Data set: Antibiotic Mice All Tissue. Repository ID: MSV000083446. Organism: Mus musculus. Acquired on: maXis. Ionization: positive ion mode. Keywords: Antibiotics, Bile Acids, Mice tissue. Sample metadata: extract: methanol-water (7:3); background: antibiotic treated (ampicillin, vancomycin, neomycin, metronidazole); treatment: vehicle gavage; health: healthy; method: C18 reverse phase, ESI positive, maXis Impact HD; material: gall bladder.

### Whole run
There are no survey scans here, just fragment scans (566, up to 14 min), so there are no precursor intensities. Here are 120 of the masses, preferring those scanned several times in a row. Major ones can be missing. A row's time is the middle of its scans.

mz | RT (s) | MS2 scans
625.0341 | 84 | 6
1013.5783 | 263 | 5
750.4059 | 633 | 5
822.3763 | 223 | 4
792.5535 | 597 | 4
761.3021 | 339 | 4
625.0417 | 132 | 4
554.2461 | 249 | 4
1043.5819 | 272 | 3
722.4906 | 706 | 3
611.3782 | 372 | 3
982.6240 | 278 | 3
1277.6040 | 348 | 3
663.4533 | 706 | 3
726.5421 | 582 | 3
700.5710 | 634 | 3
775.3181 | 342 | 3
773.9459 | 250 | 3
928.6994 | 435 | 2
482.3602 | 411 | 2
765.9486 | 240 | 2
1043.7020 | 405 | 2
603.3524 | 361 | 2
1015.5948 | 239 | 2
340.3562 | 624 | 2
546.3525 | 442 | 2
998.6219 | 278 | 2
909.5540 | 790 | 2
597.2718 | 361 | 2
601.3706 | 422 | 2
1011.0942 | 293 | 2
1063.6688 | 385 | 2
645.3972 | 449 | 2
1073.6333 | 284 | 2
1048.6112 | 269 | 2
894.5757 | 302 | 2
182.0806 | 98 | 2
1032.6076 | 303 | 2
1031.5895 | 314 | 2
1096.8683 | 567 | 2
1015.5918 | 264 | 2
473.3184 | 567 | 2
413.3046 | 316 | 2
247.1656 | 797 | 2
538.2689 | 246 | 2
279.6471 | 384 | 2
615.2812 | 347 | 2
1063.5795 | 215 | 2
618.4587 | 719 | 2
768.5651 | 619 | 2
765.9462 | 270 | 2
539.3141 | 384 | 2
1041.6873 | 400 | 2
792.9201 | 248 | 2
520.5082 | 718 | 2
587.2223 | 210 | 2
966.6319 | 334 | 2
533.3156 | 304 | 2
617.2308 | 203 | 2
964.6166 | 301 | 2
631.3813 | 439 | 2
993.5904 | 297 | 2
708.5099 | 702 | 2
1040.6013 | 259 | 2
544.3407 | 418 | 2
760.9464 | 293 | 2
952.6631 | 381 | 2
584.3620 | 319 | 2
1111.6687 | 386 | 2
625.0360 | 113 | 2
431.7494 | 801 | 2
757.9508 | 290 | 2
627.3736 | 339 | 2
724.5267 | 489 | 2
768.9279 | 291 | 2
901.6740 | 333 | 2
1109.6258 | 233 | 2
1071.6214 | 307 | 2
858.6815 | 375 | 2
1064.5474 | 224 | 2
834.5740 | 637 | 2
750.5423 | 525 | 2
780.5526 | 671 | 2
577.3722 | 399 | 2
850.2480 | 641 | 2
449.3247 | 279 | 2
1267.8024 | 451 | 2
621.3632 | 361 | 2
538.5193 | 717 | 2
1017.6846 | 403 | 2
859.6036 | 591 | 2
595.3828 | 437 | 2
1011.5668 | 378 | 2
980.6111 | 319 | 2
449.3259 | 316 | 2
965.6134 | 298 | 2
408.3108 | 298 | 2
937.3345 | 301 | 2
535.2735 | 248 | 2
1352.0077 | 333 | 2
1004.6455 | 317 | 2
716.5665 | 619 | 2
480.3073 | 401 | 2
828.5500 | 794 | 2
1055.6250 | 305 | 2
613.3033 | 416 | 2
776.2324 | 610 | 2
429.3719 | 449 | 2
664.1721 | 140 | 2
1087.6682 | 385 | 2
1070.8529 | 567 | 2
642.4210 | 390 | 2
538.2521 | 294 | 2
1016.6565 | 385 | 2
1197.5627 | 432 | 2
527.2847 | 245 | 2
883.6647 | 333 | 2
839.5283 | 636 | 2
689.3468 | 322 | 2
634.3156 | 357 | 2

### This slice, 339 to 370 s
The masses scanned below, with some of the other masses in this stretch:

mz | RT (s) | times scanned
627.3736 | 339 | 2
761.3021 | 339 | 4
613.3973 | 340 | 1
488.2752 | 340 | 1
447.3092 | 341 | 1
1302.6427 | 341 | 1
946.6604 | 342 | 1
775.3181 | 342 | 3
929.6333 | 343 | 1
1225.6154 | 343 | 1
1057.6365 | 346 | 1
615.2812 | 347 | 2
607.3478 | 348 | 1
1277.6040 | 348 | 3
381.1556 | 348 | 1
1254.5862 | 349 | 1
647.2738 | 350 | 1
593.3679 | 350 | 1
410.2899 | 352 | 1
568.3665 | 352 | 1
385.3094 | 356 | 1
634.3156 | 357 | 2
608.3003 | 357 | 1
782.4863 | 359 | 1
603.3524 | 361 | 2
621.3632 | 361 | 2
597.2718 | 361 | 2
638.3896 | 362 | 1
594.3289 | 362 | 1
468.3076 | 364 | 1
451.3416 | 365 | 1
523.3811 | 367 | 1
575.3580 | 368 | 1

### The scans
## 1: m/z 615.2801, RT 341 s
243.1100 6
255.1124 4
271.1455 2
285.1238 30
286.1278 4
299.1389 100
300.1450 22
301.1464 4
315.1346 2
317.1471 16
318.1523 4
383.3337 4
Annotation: Best ion formula, uncertain: C34H39N4O7+.
Peak assignments: 285.1238 C16H17N2O3+; 299.1389 C17H19N2O3+; 317.1471 C17H21N2O4+

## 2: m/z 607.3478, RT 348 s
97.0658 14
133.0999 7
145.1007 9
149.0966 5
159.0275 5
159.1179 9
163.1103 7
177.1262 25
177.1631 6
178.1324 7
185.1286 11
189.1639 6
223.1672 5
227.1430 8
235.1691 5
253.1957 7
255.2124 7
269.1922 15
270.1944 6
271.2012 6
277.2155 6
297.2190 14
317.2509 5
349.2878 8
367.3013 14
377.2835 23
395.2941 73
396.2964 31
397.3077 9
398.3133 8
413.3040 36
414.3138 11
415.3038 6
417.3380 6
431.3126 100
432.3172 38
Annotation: C33H51O10+; most likely C33H50O10 as [M+H]+. No structure assigned.
Peak assignments: 133.0999 C10H13+; 145.1007 C11H13+; 149.0966 C10H13O+; 159.0275 C6H7O5+; 163.1103 C11H15O+; 177.1262 C12H17O+; 177.1631 C13H21+; 189.1639 C14H21+; 227.1430 C16H19O+; 235.1691 C15H23O2+; 277.2155 C18H29O2+; 297.2190 C21H29O+; 349.2878 C26H37+; 377.2835 C27H37O+; 395.2941 C27H39O2+; 397.3077 C27H41O2+; 413.3040 C27H41O3+; 415.3038 C23H43O6+; 431.3126 C27H43O4+

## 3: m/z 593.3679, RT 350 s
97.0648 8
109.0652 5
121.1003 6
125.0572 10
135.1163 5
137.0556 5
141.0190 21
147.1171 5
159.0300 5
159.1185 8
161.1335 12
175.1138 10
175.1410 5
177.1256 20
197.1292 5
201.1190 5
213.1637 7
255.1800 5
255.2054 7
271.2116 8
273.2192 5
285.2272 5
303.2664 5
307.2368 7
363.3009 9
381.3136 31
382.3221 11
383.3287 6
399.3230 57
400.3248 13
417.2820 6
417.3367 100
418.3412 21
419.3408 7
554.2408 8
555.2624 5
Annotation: C33H53O9+; most likely C33H52O9 as [M+H]+. No structure assigned. This scan alone may not settle the call.
Peak assignments: 97.0648 C6H9O+; 109.0652 C7H9O+; 121.1003 C9H13+; 135.1163 C10H15+; 147.1171 C11H15+; 213.1637 C16H21+; 273.2192 C19H29O+; 303.2664 C21H35O+; 381.3136 C27H41O+; 382.3221 C27H42O+•; 383.3287 C27H43O+; 399.3230 C27H43O2+; 417.2820 C22H41O7+; 417.3367 C27H45O3+

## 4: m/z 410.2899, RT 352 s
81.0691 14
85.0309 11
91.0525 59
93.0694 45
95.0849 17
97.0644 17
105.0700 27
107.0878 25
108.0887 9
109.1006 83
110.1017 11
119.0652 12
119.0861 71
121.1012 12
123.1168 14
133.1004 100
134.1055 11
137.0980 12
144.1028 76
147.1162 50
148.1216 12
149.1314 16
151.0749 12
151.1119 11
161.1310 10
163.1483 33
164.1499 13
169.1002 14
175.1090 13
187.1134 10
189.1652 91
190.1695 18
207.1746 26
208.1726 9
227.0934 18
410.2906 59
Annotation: The ion is C23H40NO5+.
Peak assignments: 81.0691 C6H9+; 93.0694 C7H9+; 95.0849 C7H11+; 97.0644 C6H9O+; 105.0700 C8H9+; 109.1006 C8H13+; 119.0861 C9H11+; 121.1012 C9H13+; 123.1168 C9H15+; 133.1004 C10H13+; 147.1162 C11H15+; 149.1314 C11H17+; 151.0749 C9H11O2+; 151.1119 C10H15O+; 161.1310 C12H17+; 163.1483 C12H19+; 169.1002 C13H13+; 207.1746 C14H23O+; 410.2906 C23H40NO5+ precursor

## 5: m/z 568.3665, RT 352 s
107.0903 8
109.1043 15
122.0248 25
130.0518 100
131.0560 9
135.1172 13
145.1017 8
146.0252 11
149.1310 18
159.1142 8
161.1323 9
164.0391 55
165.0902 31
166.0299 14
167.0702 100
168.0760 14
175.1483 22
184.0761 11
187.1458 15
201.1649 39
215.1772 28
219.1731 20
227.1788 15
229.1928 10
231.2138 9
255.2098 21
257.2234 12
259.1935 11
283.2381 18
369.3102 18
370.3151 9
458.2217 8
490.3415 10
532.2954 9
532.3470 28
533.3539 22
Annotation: By mass alone: 161.1323 C12H17+, 135.1172 C10H15+. No confident formula. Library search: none.

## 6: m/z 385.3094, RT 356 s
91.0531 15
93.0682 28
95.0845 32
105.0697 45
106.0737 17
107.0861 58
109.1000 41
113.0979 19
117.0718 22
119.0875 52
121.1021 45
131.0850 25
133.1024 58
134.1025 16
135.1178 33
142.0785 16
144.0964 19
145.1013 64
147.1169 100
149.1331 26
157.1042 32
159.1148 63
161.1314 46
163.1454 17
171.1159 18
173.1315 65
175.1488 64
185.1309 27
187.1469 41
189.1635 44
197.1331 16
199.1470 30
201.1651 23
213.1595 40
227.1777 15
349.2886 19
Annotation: The ion is C26H41O2+.
Peak assignments: 91.0531 C7H7+; 95.0845 C7H11+; 105.0697 C8H9+; 107.0861 C8H11+; 109.1000 C8H13+; 131.0850 C10H11+; 145.1013 C11H13+; 147.1169 C11H15+; 161.1314 C12H17+; 171.1159 C13H15+; 173.1315 C13H17+; 185.1309 C14H17+; 187.1469 C14H19+; 189.1635 C14H21+; 199.1470 C15H19+; 227.1777 C17H23+; 349.2886 C26H37+ loss of 2 H2O

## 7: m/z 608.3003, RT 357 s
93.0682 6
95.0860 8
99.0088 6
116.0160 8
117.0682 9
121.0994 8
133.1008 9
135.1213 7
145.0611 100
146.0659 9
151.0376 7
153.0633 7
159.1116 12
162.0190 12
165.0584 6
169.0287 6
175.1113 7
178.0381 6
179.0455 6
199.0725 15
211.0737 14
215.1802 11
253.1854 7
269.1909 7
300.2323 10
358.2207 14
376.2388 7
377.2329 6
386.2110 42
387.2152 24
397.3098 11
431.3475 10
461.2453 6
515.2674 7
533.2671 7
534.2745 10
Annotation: By mass alone: 133.1008 C10H13+, 95.0860 C7H11+. No confident formula. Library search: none.

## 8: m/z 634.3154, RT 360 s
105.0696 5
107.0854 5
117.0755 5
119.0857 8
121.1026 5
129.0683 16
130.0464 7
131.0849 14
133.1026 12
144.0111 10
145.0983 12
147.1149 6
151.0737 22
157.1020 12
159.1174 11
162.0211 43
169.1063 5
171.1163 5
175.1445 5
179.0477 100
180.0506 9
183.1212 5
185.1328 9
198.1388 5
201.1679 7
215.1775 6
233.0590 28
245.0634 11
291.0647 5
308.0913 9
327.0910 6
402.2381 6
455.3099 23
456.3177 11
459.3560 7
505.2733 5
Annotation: Best ion formula, uncertain: C32H48N3O8S+. Likely class: Carboxylic acids and derivatives.
Peak assignments: 105.0696 C8H9+; 107.0854 C8H11+; 119.0857 C9H11+; 131.0849 C10H11+; 144.0111 C5H6NO2S+; 151.0737 C7H9N3O+•; 162.0211 C5H8NO3S+; 171.1163 C13H15+; 175.1445 C8H19N2O2+; 185.1328 C14H17+; 402.2381 C22H32N3O4+; 505.2733 C27H41N2O5S+

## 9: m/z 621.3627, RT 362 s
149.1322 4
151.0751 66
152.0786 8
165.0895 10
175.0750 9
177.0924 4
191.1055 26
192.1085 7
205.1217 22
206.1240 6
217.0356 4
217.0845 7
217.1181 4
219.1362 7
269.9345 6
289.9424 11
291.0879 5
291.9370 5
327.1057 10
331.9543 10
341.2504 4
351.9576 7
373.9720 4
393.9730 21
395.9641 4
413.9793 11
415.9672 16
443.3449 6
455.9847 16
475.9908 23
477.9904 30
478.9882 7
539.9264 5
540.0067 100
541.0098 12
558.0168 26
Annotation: C34H53O10+; most likely C34H52O10 as [M+H]+. No structure assigned. Some main peaks are unassigned, so the spectrum may be mixed.

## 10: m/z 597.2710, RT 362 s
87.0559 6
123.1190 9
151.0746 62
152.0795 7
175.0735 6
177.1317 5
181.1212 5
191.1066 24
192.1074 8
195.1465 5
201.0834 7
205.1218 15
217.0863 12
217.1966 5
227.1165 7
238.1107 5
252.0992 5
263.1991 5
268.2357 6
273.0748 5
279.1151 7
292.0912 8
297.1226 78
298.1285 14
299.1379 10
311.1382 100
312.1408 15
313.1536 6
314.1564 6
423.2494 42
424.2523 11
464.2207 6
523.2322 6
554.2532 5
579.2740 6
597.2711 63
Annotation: C34H37N4O6+; most likely C34H36N4O6 as [M+H]+. No structure assigned. Likely class: Tetrapyrroles and derivatives.
Peak assignments: 87.0559 C3H7N2O+; 151.0746 C9H11O2+; 181.1212 C11H17O2+; 191.1066 C12H15O2+; 205.1218 C13H17O2+; 217.0863 C13H13O3+; 227.1165 C14H15N2O+; 263.1991 C17H27O2+; 279.1151 C22H15+; 292.0912 C13H14N3O5+; 297.1226 C17H17N2O3+; 299.1379 C17H19N2O3+; 311.1382 C18H19N2O3+; 313.1536 C18H21N2O3+; 464.2207 C31H30NO3+; 523.2322 C31H31N4O4+ loss of C3H6O2; 597.2711 C34H37N4O6+ precursor
Ranked candidates for C34H36N4O6 [M+H]+: C=CC1=C(C)C(C=c2[nH]c(=Cc3[nH]c(C=C4NC(=O)C(C)=C4C=C)c(C)c3CCC(=O)OC)c(CCC(=O)O)c2C)=NC1=O (in silico) 0.07; C=CC1=C(C)C(C=c2[nH]c(=Cc3[nH]c(C=C4NC(=O)C(C)=C4C=C)c(C)c3CCC(=O)O)c(CCC(=O)OC)c2C)=NC1=O (in silico) 0.05; something else 0.88

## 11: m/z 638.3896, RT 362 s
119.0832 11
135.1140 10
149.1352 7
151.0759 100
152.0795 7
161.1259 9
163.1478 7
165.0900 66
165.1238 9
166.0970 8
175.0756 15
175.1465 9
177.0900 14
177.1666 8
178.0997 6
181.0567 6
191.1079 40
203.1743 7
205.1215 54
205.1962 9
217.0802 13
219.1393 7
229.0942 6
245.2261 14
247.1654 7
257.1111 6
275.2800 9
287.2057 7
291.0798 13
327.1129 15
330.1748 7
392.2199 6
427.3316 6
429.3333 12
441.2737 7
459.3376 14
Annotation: Best ion formula, uncertain: C34H56NO10+. This ion alone may not settle the call.

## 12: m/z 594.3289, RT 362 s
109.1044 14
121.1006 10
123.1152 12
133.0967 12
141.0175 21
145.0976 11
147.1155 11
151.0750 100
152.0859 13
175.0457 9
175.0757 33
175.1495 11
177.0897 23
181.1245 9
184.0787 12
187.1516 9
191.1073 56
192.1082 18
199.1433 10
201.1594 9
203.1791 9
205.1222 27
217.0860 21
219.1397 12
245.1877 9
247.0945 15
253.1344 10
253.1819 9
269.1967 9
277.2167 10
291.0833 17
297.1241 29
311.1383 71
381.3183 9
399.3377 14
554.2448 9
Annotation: The ion is C31H48NO10+. This scan alone may not settle the call.

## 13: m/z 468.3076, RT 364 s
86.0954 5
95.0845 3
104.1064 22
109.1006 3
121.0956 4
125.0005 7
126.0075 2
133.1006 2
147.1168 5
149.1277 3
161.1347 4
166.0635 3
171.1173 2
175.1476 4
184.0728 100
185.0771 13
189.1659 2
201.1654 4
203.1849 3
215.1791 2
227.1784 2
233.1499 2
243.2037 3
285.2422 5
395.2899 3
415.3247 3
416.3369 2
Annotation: lysophosphatidylcholine; LPC 14:0; C22H46NO7P; [M+H]+.
Peak assignments: 86.0954 C5H12N+; 104.1064 C5H14NO+; 147.1168 C11H15+; 184.0728 C5H15NO4P+; 285.2422 C17H33O3+

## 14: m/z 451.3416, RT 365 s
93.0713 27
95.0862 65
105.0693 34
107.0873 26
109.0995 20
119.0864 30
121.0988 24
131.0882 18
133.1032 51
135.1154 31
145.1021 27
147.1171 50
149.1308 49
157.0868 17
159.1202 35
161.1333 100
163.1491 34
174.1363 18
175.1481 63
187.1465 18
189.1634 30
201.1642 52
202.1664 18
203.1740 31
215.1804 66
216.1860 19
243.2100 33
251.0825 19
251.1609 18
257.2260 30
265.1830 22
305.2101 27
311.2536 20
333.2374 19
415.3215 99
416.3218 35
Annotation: Best ion formula, uncertain: C27H47O5+. This spectrum alone may not be enough to confirm it.

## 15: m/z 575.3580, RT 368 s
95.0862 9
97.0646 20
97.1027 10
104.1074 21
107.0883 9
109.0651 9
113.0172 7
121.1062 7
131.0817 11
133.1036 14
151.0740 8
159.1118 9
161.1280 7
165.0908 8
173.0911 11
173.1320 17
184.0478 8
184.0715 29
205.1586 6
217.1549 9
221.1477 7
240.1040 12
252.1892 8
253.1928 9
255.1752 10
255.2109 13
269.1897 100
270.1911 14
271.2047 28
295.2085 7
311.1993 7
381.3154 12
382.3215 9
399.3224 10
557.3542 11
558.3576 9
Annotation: Best ion formula, uncertain: C33H51O8+.
Peak assignments: 95.0862 C7H11+; 97.0646 C6H9O+; 109.0651 C7H9O+; 151.0740 C9H11O2+; 165.0908 C10H13O2+; 173.1320 C13H17+; 205.1586 C14H21O+; 255.2109 C19H27+; 269.1897 C19H25O+; 271.2047 C19H27O+; 311.1993 C21H27O2+; 381.3154 C27H41O+; 399.3224 C27H43O2+

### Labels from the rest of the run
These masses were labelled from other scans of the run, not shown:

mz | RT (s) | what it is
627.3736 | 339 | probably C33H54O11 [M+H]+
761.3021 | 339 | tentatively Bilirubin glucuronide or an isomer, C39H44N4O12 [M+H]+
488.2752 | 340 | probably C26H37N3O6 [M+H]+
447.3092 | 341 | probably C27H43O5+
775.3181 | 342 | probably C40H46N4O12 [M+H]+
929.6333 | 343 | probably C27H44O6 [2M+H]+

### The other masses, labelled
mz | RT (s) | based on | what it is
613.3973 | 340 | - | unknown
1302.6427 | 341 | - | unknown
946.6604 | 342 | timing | probably [2M+NH4]+ of the molecule that gives 929.6333 (C27H44O6)
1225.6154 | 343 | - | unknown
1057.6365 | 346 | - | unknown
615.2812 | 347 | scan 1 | tentatively C34H39N4O7+
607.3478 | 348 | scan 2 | probably C33H50O10 [M+H]+
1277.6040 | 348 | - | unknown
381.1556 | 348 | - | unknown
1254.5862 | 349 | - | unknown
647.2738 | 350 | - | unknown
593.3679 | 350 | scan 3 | probably C33H52O9 [M+H]+
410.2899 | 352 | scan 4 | C23H40NO5+
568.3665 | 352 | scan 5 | unknown
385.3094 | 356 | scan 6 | C26H41O2+
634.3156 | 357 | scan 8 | tentatively C32H48N3O8S+
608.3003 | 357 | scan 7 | unknown
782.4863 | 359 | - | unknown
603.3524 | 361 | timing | probably [M+H-H2O]+ of the molecule that gives 621.3632 (C34H52O10)
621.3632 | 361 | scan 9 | probably C34H52O10 [M+H]+ (the spectrum may be mixed)
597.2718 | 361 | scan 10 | probably C34H36N4O6 [M+H]+
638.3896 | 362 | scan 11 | tentatively C34H56NO10+
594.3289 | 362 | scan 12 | probably C31H48NO10+
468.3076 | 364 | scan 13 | LPC 14:0, C22H46NO7P [M+H]+
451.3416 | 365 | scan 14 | tentatively C27H47O5+
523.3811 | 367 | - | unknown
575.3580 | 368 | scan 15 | tentatively C33H51O8+

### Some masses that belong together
- At 343 s, 2 masses probably come from one molecule, C27H44O6: 929.6333 [2M+H]+ and 946.6604 [2M+NH4]+.
- At 361 s, 2 masses probably come from one molecule, C34H52O10: 621.3632 [M+H]+ and 603.3524 [M+H-H2O]+.